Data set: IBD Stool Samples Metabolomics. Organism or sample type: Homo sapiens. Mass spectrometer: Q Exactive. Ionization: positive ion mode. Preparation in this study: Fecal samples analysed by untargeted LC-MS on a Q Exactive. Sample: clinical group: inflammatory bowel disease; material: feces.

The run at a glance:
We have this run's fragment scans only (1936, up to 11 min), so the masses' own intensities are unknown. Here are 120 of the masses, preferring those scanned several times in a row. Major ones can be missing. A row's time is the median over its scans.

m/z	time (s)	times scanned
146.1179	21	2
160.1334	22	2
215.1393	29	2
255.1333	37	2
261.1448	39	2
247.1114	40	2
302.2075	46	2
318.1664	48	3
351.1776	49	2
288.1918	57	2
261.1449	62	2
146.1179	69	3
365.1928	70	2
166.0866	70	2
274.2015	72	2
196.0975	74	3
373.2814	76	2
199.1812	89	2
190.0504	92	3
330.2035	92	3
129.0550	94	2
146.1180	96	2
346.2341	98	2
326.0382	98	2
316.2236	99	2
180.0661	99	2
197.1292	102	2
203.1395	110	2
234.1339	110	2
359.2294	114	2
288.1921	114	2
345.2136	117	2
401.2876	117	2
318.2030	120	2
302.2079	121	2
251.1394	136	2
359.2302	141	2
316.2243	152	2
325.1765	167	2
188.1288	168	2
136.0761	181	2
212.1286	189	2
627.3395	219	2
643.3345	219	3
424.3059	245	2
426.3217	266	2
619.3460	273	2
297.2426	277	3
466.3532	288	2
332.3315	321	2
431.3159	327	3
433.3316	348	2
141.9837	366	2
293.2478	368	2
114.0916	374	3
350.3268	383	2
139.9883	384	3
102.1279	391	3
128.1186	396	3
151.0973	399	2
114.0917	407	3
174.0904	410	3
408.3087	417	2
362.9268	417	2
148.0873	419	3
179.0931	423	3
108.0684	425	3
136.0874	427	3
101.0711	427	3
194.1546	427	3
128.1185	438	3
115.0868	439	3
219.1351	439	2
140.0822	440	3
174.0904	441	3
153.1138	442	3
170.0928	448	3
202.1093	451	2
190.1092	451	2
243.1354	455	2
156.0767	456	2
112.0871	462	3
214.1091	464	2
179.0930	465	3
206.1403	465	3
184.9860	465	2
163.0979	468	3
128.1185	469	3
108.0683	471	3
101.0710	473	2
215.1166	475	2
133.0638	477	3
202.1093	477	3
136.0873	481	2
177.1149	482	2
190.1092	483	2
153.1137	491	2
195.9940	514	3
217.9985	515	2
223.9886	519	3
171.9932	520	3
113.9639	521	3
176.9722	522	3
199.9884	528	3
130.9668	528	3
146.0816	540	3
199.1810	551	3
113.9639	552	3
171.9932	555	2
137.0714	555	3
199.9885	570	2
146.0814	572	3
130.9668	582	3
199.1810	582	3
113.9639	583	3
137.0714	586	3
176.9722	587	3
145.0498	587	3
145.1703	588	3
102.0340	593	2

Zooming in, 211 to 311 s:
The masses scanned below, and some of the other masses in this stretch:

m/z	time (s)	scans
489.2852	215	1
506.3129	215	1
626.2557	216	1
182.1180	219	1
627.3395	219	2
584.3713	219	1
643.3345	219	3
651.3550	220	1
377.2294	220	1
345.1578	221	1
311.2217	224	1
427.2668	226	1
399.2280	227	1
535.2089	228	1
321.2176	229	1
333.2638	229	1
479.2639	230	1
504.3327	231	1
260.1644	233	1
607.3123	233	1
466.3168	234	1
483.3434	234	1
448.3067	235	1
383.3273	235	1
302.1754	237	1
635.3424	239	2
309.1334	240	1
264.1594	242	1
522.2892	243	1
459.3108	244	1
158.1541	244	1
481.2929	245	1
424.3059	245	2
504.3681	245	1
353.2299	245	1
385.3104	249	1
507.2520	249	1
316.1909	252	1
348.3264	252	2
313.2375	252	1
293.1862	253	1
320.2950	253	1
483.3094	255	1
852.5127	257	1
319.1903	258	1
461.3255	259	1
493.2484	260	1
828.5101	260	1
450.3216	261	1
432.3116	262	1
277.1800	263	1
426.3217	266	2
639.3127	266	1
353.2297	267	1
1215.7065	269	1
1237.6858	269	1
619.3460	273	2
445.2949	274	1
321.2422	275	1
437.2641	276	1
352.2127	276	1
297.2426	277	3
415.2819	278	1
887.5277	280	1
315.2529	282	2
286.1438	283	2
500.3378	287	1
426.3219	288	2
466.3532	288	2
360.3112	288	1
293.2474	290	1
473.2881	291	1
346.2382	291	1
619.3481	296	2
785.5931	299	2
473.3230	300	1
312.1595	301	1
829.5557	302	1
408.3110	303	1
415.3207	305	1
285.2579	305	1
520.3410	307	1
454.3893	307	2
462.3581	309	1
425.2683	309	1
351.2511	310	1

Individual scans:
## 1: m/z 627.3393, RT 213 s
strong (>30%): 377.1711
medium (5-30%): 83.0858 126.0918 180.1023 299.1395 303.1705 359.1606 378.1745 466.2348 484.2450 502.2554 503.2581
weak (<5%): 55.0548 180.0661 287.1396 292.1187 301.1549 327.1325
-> C33H47N4O8+; most likely C33H46N4O8 as [M+H]+. No structure assigned. Likely class: Tetrapyrroles and derivatives.
Peak assignments:
  502.2554: C26H36N3O7+
  484.2450: C26H34N3O6+
  466.2348: C26H32N3O5+
  377.1711: C19H25N2O6+
  359.1606: C19H23N2O5+
  303.1705: C17H23N2O3+
  301.1549: C17H21N2O3+
  299.1395: C17H19N2O3+
  180.1023: C10H14NO2+
  180.0661: C9H10NO3+
  126.0918: C7H12NO+
  83.0858: C6H11+
  55.0548: C4H7+

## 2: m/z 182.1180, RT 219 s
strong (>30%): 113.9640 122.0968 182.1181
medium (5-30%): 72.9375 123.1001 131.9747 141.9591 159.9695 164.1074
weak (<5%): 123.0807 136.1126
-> C10H16NO2+; most likely C10H15NO2 as [M+H]+. No structure assigned.
Chance of each structure for C10H15NO2 [M+H]+:
  3-(2,4,5-trimethyl-1H-pyrrol-3-yl)propanoic acid, Cc1[nH]c(C)c(CCC(=O)O)c1C 0.13
  3-(3,4,5-trimethyl-1H-pyrrol-2-yl)propanoic acid, Cc1[nH]c(CCC(=O)O)c(C)c1C 0.06
  not listed 0.81
Peak assignments:
  182.1181: C10H16NO2+ precursor
  164.1074: C10H14NO+ (H2O lost)
  123.0807: C8H11O+ (C2H5NO lost)
  122.0968: C8H12N+ (C2H4O2 lost)

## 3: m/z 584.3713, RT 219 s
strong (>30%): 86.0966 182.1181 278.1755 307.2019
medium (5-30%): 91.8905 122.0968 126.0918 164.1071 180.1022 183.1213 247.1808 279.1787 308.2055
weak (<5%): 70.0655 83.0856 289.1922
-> Low-mass fragments fit 164.1071 C10H14NO+, 126.0918 C7H12NO+, 122.0968 C8H12N+, 86.0966 C5H12N+. Often a marker: 86.0966 (leucine or isoleucine immonium); isomers are possible.

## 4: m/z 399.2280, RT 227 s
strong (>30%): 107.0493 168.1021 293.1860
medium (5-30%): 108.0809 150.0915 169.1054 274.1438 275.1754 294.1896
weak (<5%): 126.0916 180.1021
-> Tentative composition C23H31N2O4+.
Peak assignments:
  293.1860: C16H25N2O3+
  275.1754: C16H23N2O2+
  274.1438: C16H20NO3+
  168.1021: C9H14NO2+
  150.0915: C9H12NO+
  126.0916: C7H12NO+
  108.0809: C7H10N+
  107.0493: C7H7O+

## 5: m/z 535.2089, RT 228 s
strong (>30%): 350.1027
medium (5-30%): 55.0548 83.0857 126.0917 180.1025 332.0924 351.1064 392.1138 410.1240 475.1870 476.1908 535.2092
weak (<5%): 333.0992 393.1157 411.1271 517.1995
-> Losses from the precursor: C2H4O2 to 475.1870. Low-mass fragments fit 126.0917 C7H12NO+, 83.0857 C6H11+, 55.0548 C4H7+.

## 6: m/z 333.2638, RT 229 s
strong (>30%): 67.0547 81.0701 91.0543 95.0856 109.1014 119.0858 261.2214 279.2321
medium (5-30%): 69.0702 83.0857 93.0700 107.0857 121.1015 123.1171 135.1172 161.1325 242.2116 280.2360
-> C18H37O5+; most likely C18H36O5 as [M+H]+. No structure assigned.
Chance of each structure for C18H36O5 [M+H]+:
  CCCCCC(O)C(O)CC(O)CCCCCCCCC(=O)O (in silico) 0.05
  9,10,13-trihydroxystearic acid, CCCCCC(O)CCC(O)C(O)CCCCCCCC(=O)O 0.04
  9,12,13-trihydroxyoctadecanoic acid, CCCCCC(O)C(O)CCC(O)CCCCCCCC(=O)O (in silico) 0.03
  not listed 0.88
Peak assignments:
  279.2321: C18H31O2+ (3 H2O lost)
  261.2214: C18H29O+
  161.1325: C12H17+
  135.1172: C10H15+
  123.1171: C9H15+
  121.1015: C9H13+
  119.0858: C9H11+
  109.1014: C8H13+
  107.0857: C8H11+
  95.0856: C7H11+
  93.0700: C7H9+
  91.0543: C7H7+
  83.0857: C6H11+
  81.0701: C6H9+
  69.0702: C5H9+
  67.0547: C5H7+

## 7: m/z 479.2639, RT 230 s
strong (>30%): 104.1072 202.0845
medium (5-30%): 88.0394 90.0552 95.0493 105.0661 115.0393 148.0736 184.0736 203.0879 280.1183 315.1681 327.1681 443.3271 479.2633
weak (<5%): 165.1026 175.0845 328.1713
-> Low-mass fragments fit 115.0393 C5H7O3+, 105.0661 C3H9N2O2+, 104.1072 C5H14NO+, 95.0493 C6H7O+, 90.0552 C3H8NO2+, 88.0394 C3H6NO2+. Often a marker: 104.1072 (choline); isomers are possible.

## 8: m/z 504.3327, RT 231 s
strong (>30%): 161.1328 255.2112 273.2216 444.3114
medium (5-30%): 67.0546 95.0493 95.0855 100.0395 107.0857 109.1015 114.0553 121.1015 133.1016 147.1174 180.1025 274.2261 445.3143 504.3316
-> Ion formula C29H46NO6+; adduct and structure open.
Peak assignments:
  504.3316: C29H46NO6+ precursor
  444.3114: C27H42NO4+ (C2H4O2 lost)
  273.2216: C19H29O+
  255.2112: C19H27+
  180.1025: C10H14NO2+
  161.1328: C12H17+
  147.1174: C11H15+
  133.1016: C10H13+
  121.1015: C9H13+
  114.0553: C5H8NO2+
  109.1015: C8H13+
  107.0857: C8H11+
  100.0395: C4H6NO2+
  95.0855: C7H11+
  95.0493: C6H7O+
  67.0546: C5H7+

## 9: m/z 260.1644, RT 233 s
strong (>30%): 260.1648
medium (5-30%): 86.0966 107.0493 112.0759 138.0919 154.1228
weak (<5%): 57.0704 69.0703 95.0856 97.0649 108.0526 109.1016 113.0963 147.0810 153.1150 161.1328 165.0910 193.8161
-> Level 3: related to the [M+H]+ ion of Piperanine, O=C(C=CCCc1ccc2c(c1)OCO2)N1CCCCC1, with -CO (-27.9949 Da). Formula C16H21NO2, [M+H]+. The scaffold is a hypothesis.
Peak assignments:
  260.1648: C16H22NO2+ precursor
  147.0810: C10H11O+
  138.0919: C8H12NO+
  112.0759: C6H10NO+
  107.0493: C7H7O+
  86.0966: C5H12N+
  69.0703: C5H9+

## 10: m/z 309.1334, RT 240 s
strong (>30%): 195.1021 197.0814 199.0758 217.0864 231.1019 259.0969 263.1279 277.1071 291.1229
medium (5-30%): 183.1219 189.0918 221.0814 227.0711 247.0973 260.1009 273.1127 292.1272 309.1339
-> C16H21O6+; most likely C16H20O6 as [M+H]+. No structure assigned. Likely class: Prenol lipids.
Peak assignments:
  309.1339: C16H21O6+ precursor
  291.1229: C16H19O5+ (H2O lost)
  277.1071: C15H17O5+ (CH4O lost)
  273.1127: C16H17O4+ (2 H2O lost)
  263.1279: C15H19O4+ (CH2O2 lost)
  259.0969: C15H15O4+
  247.0973: C14H15O4+ (C2H6O2 lost)
  231.1019: C14H15O3+ (C2H6O3 lost)
  227.0711: C14H11O3+
  221.0814: C12H13O4+ (C4H8O2 lost)
  217.0864: C13H13O3+ (C3H8O3 lost)
  199.0758: C13H11O2+
  197.0814: C10H13O4+
  195.1021: C11H15O3+
  189.0918: C12H13O2+

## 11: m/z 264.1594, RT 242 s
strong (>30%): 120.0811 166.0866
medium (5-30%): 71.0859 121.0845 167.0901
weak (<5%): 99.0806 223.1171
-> Level 2: Phe-C6:0 | C15H21NO3 | [M+H]+ | CCCCCC(=O)NC(Cc1ccccc1)C(=O)O.
Peak assignments:
  166.0866: C9H12NO2+ (piece *NC(Cc1ccccc1)C(=O)O)
  120.0811: C8H10N+ phenylalanine immonium
  99.0806: C6H11O+ (piece *C(=O)CCCCC)
  71.0859: C5H11+ (piece *CCCCC)

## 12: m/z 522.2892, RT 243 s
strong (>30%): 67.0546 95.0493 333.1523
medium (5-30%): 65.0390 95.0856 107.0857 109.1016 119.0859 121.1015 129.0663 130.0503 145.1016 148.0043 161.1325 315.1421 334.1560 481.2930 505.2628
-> Tentative composition C28H44NO6S+.
Peak assignments:
  505.2628: C28H41O6S+ (NH3 lost)
  333.1523: C19H25O3S+
  315.1421: C19H23O2S+
  161.1325: C12H17+
  145.1016: C11H13+
  130.0503: C5H8NO3+
  121.1015: C9H13+
  119.0859: C9H11+
  109.1016: C8H13+
  107.0857: C8H11+
  95.0856: C7H11+
  95.0493: C6H7O+
  67.0546: C5H7+
  65.0390: C5H5+

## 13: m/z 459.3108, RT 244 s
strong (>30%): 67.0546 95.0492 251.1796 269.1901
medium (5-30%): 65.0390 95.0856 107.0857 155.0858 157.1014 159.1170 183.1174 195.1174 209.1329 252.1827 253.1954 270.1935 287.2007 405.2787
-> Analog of Dihydrowithaferin A (CC1=C(CO)C(=O)OC(C(C)C2CCC3C4CC5OC56C(O)CCC(=O)C6(C)C4CCC23C)C1); mass difference -13.9793, +H2 -O. So [M+H]+ of C28H42O5. Reads as a carbonyl reduced to CH2. The link is tentative.
Peak assignments:
  405.2787: C28H37O2+ (3 H2O lost)
  287.2007: C19H27O2+
  269.1901: C19H25O+
  253.1954: C19H25+
  251.1796: C19H23+
  209.1329: C16H17+
  195.1174: C15H15+
  183.1174: C14H15+
  159.1170: C12H15+
  157.1014: C12H13+
  155.0858: C12H11+
  107.0857: C8H11+
  95.0856: C7H11+
  95.0492: C6H7O+
  67.0546: C5H7+
  65.0390: C5H5+

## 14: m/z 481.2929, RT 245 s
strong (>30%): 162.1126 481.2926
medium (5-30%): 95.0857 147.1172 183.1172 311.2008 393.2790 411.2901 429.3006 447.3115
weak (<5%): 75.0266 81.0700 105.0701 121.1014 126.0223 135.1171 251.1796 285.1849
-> Elutes with scan 13, and the two masses fit one molecule, C28H42O5, as [M+H]+ there and [M+Na]+ here. The ion is then C28H42NaO5+.
Peak assignments:
  481.2926: C28H42NaO5+ precursor
  429.3006: C27H41O4+ (CHNaO lost)
  411.2901: C27H39O3+ (CH3NaO2 lost)
  393.2790: C27H37O2+
  311.2008: C21H27O2+
  285.1849: C19H25O2+
  251.1796: C19H23+
  183.1172: C14H15+
  147.1172: C11H15+
  135.1171: C10H15+
  121.1014: C9H13+
  105.0701: C8H9+
  95.0857: C7H11+
  81.0700: C6H9+

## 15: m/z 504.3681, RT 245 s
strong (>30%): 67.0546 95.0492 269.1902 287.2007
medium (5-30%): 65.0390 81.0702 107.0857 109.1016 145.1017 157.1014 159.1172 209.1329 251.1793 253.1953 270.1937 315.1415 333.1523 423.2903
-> Ranked ion formulas (unconfirmed): C30H50NO5+, score 0.84. Assuming C30H50NO5+: assigned product ions: 423.2903 C28H39O3+, 287.2007 C19H27O2+, 269.1902 C19H25O+, 253.1953 C19H25+, 251.1793 C19H23+, 209.1329 C16H17+, 159.1172 C12H15+, 157.1014 C12H13+, 145.1017 C11H13+, 109.1016 C8H13+, 107.0857 C8H11+, 95.0492 C6H7O+, 81.0702 C6H9+, 67.0546 C5H7+, 65.0390 C5H5+.

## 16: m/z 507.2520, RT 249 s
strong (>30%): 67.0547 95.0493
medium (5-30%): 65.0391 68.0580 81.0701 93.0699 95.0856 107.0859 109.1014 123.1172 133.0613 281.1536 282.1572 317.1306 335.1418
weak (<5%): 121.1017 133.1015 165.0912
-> Low-mass fragments fit 123.1172 C9H15+, 109.1014 C8H13+, 107.0859 C8H11+, 95.0856 C7H11+, 95.0493 C6H7O+, 93.0699 C7H9+, 81.0701 C6H9+, 67.0547 C5H7+, 65.0391 C5H5+.

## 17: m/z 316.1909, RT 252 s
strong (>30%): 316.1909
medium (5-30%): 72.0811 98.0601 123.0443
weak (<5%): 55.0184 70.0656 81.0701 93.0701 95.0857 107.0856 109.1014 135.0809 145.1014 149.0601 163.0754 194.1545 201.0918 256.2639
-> Tentative composition C19H26NO3+.
Peak assignments:
  316.1909: C19H26NO3+ precursor
  201.0918: C13H13O2+
  194.1545: C12H20NO+
  163.0754: C10H11O2+
  149.0601: C9H9O2+
  145.1014: C11H13+
  135.0809: C9H11O+
  123.0443: C7H7O2+
  109.1014: C8H13+
  107.0856: C8H11+
  98.0601: C5H8NO+
  95.0857: C7H11+
  93.0701: C7H9+
  81.0701: C6H9+
  72.0811: C4H10N+
  70.0656: C4H8N+
  55.0184: C3H3O+

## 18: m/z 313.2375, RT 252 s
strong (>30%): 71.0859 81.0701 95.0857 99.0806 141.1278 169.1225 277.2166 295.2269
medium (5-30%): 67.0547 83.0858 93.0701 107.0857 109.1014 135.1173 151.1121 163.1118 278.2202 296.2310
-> Level 3: related to FA 18:2;O, with +O (+15.9949 Da). So [M+H]+ of C18H32O4. The formula is firmer than the structure.
Peak assignments:
  295.2269: C18H31O3+ (H2O lost)
  277.2166: C18H29O2+ (2 H2O lost)
  169.1225: C10H17O2+
  163.1118: C11H15O+
  151.1121: C10H15O+
  135.1173: C10H15+
  109.1014: C8H13+
  107.0857: C8H11+
  99.0806: C6H11O+
  95.0857: C7H11+
  93.0701: C7H9+
  83.0858: C6H11+
  81.0701: C6H9+
  71.0859: C5H11+
  67.0547: C5H7+

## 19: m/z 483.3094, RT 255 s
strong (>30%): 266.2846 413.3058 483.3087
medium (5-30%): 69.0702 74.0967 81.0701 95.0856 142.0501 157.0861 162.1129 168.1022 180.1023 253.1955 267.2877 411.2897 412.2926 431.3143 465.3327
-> Ion formula C28H44NaO5+; adduct and structure open. This ion alone may not settle the call.

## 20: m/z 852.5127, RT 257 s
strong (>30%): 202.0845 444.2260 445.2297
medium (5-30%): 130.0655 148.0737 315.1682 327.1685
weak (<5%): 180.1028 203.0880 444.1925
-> Tentative composition C45H74NO14+. This ion alone may not settle the call.

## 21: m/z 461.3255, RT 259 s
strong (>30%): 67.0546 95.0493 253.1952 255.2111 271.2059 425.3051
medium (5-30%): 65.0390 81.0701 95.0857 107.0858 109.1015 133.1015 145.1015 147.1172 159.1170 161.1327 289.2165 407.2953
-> C28H45O5+; most likely C28H44O5 as [M+H]+. No structure assigned.
Peak assignments:
  425.3051: C28H41O3+ (2 H2O lost)
  407.2953: C28H39O2+ (3 H2O lost)
  289.2165: C19H29O2+
  271.2059: C19H27O+
  255.2111: C19H27+
  253.1952: C19H25+
  161.1327: C12H17+
  159.1170: C12H15+
  147.1172: C11H15+
  145.1015: C11H13+
  133.1015: C10H13+
  109.1015: C8H13+
  107.0858: C8H11+
  95.0857: C7H11+
  95.0493: C6H7O+
  81.0701: C6H9+
  67.0546: C5H7+
  65.0390: C5H5+

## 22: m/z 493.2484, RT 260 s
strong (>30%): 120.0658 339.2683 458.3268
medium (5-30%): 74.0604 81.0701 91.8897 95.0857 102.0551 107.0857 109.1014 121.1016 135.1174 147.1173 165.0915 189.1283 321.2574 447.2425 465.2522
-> Losses from the precursor: CH2O2 to 447.2425. Low-mass fragments fit 165.0915 C10H13O2+, 147.1173 C11H15+, 135.1174 C10H15+, 121.1016 C9H13+, 120.0658 C4H10NO3+, 109.1014 C8H13+, 107.0857 C8H11+, 102.0551 C4H8NO2+, 95.0857 C7H11+, 81.0701 C6H9+, 74.0604 C3H8NO+.

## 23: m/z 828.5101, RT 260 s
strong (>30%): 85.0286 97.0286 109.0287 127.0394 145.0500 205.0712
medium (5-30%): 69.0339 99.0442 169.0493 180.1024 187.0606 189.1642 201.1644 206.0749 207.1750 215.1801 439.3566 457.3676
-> C43H74NO14+; most likely C43H70O14 as [M+NH4]+. No structure assigned.
Peak assignments:
  457.3676: C30H49O3+
  439.3566: C30H47O2+
  215.1801: C16H23+
  207.1750: C14H23O+
  205.0712: C8H13O6+
  201.1644: C15H21+
  189.1642: C14H21+
  187.0606: C8H11O5+
  180.1024: C10H14NO2+
  169.0493: C8H9O4+
  145.0500: C6H9O4+
  127.0394: C6H7O3+
  109.0287: C6H5O2+
  99.0442: C5H7O2+
  97.0286: C5H5O2+
  85.0286: C4H5O2+
  69.0339: C4H5O+

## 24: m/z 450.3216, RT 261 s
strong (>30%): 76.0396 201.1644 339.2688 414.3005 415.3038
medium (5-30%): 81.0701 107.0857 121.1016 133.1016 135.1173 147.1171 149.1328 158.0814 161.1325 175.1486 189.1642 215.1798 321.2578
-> [M+H]+ of Glycoursodeoxycholic acid (C26H43NO5); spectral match. C1C(O)C2C(CCC3(C)C(C(C)CCC(=O)NCC(=O)O)CCC23)C2(C)CCC(O)CC12.
Peak assignments:
  414.3005: C26H40NO3+ (2 H2O lost)
  339.2688: C24H35O+
  321.2578: C24H33+
  215.1798: C16H23+
  201.1644: C15H21+
  189.1642: C14H21+
  175.1486: C13H19+
  161.1325: C12H17+
  158.0814: C7H12NO3+ (piece *C(C)CCC(=O)NCC(=O)O)
  149.1328: C11H17+
  147.1171: C11H15+
  135.1173: C10H15+
  133.1016: C10H13+
  121.1016: C9H13+
  107.0857: C8H11+
  81.0701: C6H9+
  76.0396: C2H6NO2+

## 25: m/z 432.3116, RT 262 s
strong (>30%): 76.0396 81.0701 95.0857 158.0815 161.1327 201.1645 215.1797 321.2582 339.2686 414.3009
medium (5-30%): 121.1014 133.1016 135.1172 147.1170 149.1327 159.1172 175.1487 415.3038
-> Elutes with scan 24, and the two masses fit one molecule, C26H43NO5, as [M+H]+ there and [M+H-H2O]+ here. The ion is then C26H42NO4+.
Peak assignments:
  414.3009: C26H40NO3+ (H2O lost)
  339.2686: C24H35O+ (C2H7NO3 lost)
  321.2582: C24H33+
  215.1797: C16H23+
  201.1645: C15H21+
  175.1487: C13H19+
  161.1327: C12H17+
  159.1172: C12H15+
  158.0815: C7H12NO3+
  149.1327: C11H17+
  147.1170: C11H15+
  135.1172: C10H15+
  133.1016: C10H13+
  121.1014: C9H13+
  95.0857: C7H11+
  81.0701: C6H9+
  76.0396: C2H6NO2+

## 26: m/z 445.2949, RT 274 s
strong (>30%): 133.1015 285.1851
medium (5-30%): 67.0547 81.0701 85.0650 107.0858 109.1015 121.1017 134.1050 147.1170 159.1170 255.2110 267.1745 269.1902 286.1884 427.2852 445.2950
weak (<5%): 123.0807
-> Ion formula C27H41O5+; adduct and structure open.
Peak assignments:
  445.2950: C27H41O5+ precursor
  427.2852: C27H39O4+ (H2O lost)
  285.1851: C19H25O2+
  269.1902: C19H25O+
  267.1745: C19H23O+
  255.2110: C19H27+
  159.1170: C12H15+
  147.1170: C11H15+
  133.1015: C10H13+
  123.0807: C8H11O+
  121.1017: C9H13+
  109.1015: C8H13+
  107.0858: C8H11+
  85.0650: C5H9O+
  81.0701: C6H9+
  67.0547: C5H7+

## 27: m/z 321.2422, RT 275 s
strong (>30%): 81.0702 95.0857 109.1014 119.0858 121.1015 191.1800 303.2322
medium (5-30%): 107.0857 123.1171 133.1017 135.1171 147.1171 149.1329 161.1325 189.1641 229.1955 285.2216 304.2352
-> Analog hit: Sclareolide | CC1(C)CCCC2(C)C1CCC1(C)OC(=O)CC12 | [M+H]+ | delta +70.0419 | +C4H6O. That gives C20H32O3 ([M+H]+). Treat the relationship as a lead only.
Peak assignments:
  303.2322: C20H31O2+ (H2O lost)
  285.2216: C20H29O+ (2 H2O lost)
  191.1800: C14H23+
  189.1641: C14H21+
  161.1325: C12H17+
  149.1329: C11H17+
  147.1171: C11H15+
  135.1171: C10H15+
  133.1017: C10H13+
  123.1171: C9H15+
  121.1015: C9H13+
  119.0858: C9H11+
  109.1014: C8H13+
  107.0857: C8H11+
  95.0857: C7H11+
  81.0702: C6H9+

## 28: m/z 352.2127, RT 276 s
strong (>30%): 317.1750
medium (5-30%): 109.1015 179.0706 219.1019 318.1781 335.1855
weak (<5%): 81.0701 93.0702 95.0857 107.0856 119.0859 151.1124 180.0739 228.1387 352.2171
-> C19H30NO5+; most likely C19H26O5 as [M+NH4]+. No structure assigned.
Peak assignments:
  335.1855: C19H27O5+ (NH3 lost)
  317.1750: C19H25O4+ (H2O + NH3 lost)
  219.1019: C13H15O3+
  179.0706: C10H11O3+
  151.1124: C10H15O+
  109.1015: C8H13+
  107.0856: C8H11+
  81.0701: C6H9+

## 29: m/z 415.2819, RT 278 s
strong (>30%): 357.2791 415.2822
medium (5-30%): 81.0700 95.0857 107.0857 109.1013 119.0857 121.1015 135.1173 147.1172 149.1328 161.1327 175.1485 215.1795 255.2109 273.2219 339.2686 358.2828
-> Formula C24H40O4, ion [M+Na]+. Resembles ChenoDeoxyCholic acid (CC(CCC(=O)O)C1CCC2C3C(O)CC4CC(O)CCC4(C)C3CCC12C) but not peak for peak; possibly an isomer. Ambiguous: CC(CCC(=O)O)C1CCC2C3CCC4C(O)C(O)CCC4(C)C3CCC12C fits too.
Peak assignments:
  415.2822: C24H40NaO4+ precursor
  357.2791: C24H37O2+
  215.1795: C16H23+
  175.1485: C13H19+
  161.1327: C12H17+
  149.1328: C11H17+
  147.1172: C11H15+
  135.1173: C10H15+
  121.1015: C9H13+
  119.0857: C9H11+
  109.1013: C8H13+
  107.0857: C8H11+
  95.0857: C7H11+

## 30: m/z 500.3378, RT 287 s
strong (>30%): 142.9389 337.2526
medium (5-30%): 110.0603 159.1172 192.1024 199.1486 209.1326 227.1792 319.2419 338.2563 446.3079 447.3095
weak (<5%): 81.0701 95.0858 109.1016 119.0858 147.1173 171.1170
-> Tentative composition C30H46NO5+. Much of the strong signal is not assigned to this ion.

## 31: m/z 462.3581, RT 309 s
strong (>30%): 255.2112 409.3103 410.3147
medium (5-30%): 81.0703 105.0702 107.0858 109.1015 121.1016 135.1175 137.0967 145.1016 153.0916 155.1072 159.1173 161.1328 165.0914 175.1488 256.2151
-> Tentative composition C28H48NO4+.
Peak assignments:
  409.3103: C28H41O2+ (2 H2O + NH3 lost)
  255.2112: C19H27+
  175.1488: C13H19+
  165.0914: C10H13O2+
  161.1328: C12H17+
  159.1173: C12H15+
  155.1072: C9H15O2+
  153.0916: C9H13O2+
  145.1016: C11H13+
  137.0967: C9H13O+
  135.1175: C10H15+
  121.1016: C9H13+
  109.1015: C8H13+
  107.0858: C8H11+
  105.0702: C8H9+
  81.0703: C6H9+

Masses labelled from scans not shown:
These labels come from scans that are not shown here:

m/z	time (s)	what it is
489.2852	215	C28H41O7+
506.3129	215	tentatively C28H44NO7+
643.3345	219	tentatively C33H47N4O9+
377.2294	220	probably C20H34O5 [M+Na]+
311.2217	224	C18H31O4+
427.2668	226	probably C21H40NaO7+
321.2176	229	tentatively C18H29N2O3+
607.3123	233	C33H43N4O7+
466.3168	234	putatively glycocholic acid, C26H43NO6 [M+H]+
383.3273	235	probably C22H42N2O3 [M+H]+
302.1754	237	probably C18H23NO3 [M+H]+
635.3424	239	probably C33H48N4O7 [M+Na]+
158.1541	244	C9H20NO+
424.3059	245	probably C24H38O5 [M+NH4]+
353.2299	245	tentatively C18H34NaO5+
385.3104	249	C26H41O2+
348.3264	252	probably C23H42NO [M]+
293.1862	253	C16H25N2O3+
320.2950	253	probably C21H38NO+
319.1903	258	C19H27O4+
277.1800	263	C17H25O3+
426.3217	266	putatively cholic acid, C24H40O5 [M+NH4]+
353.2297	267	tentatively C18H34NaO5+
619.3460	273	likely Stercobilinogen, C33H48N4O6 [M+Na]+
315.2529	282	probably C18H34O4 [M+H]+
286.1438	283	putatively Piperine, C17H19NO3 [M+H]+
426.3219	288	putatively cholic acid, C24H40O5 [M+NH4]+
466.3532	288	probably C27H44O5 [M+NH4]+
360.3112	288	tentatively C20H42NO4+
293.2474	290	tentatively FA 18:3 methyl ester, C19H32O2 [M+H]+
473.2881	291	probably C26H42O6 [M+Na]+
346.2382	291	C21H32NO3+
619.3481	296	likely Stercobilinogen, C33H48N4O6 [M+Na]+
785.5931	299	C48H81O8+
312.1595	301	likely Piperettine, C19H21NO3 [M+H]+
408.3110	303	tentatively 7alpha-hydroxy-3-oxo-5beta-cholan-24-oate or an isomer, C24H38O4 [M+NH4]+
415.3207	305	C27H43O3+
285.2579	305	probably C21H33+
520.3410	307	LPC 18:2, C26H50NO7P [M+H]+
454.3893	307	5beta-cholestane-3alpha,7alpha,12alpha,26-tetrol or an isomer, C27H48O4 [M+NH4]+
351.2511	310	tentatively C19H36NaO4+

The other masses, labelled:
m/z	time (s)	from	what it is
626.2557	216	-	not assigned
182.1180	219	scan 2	probably C10H15NO2 [M+H]+
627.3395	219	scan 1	probably C33H46N4O8 [M+H]+
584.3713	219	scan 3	not assigned
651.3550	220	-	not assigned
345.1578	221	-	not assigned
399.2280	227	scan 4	tentatively C23H31N2O4+
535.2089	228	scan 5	not assigned
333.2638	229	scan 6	probably C18H36O5 [M+H]+
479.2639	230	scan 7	not assigned
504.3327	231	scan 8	C29H46NO6+
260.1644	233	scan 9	probably C16H21NO2 [M+H]+
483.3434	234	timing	probably [M+NH4]+ of the molecule that gives 466.3168 (putatively glycocholic acid)
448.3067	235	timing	probably [M+H-H2O]+ of the molecule that gives 466.3168 (putatively glycocholic acid)
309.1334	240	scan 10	probably C16H20O6 [M+H]+
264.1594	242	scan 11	putatively Phe-C6:0, C15H21NO3 [M+H]+
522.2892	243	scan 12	tentatively C28H44NO6S+
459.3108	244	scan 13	probably C28H42O5 [M+H]+
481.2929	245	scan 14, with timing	probably [M+Na]+ of the molecule that gives 459.3108 (C28H42O5)
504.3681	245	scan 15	not assigned
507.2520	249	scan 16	not assigned
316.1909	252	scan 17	tentatively C19H26NO3+
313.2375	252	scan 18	probably C18H32O4 [M+H]+
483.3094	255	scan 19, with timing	probably [M+Na]+ of the molecule that gives 461.3255 (C28H44O5)
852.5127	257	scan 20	tentatively C45H74NO14+
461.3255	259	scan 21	probably C28H44O5 [M+H]+
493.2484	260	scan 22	not assigned
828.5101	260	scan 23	probably C43H70O14 [M+NH4]+
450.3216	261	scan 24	putatively Glycoursodeoxycholic acid, C26H43NO5 [M+H]+
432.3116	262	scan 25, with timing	probably [M+H-H2O]+ of the molecule that gives 450.3216 (putatively Glycoursodeoxycholic acid)
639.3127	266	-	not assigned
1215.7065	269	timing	probably [2M+Na]+ of the molecule that gives 619.3460 (likely Stercobilinogen)
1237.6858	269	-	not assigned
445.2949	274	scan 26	C27H41O5+
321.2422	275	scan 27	probably C20H32O3 [M+H]+
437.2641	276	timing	probably [M+2Na-H]+ of the molecule that gives 415.2819 (tentatively ChenoDeoxyCholic acid or an isomer)
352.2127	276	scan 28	probably C19H26O5 [M+NH4]+
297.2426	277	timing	probably [M+H-H2O]+ of the molecule that gives 315.2529 (C18H34O4)
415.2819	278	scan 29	tentatively ChenoDeoxyCholic acid or an isomer, C24H40O4 [M+Na]+
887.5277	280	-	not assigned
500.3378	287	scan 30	tentatively C30H46NO5+ (the spectrum may be mixed)
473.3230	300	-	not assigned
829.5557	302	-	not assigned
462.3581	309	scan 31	tentatively C28H48NO4+
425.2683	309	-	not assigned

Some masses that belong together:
- At 234 s, 3 masses probably come from one molecule, putatively glycocholic acid (C26H43NO6): 466.3168 [M+H]+, 483.3434 [M+NH4]+ and 448.3067 [M+H-H2O]+.
- At 244 s, 2 masses probably come from one molecule, C28H42O5: 459.3108 [M+H]+ and 481.2929 [M+Na]+.
- At 259 s, 2 masses probably come from one molecule, C28H44O5: 461.3255 [M+H]+ and 483.3094 [M+Na]+.
- At 261 s, 2 masses probably come from one molecule, putatively Glycoursodeoxycholic acid (C26H43NO5): 450.3216 [M+H]+ and 432.3116 [M+H-H2O]+.
- At 273 s, 2 masses probably come from one molecule, likely Stercobilinogen (C33H48N4O6): 619.3460 [M+Na]+ and 1215.7065 [2M+Na]+.
- At 278 s, 2 masses probably come from one molecule, tentatively ChenoDeoxyCholic acid or an isomer (C24H40O4): 415.2819 [M+Na]+ and 437.2641 [M+2Na-H]+.
- At 282 s, 2 masses probably come from one molecule, C18H34O4: 315.2529 [M+H]+ and 297.2426 [M+H-H2O]+.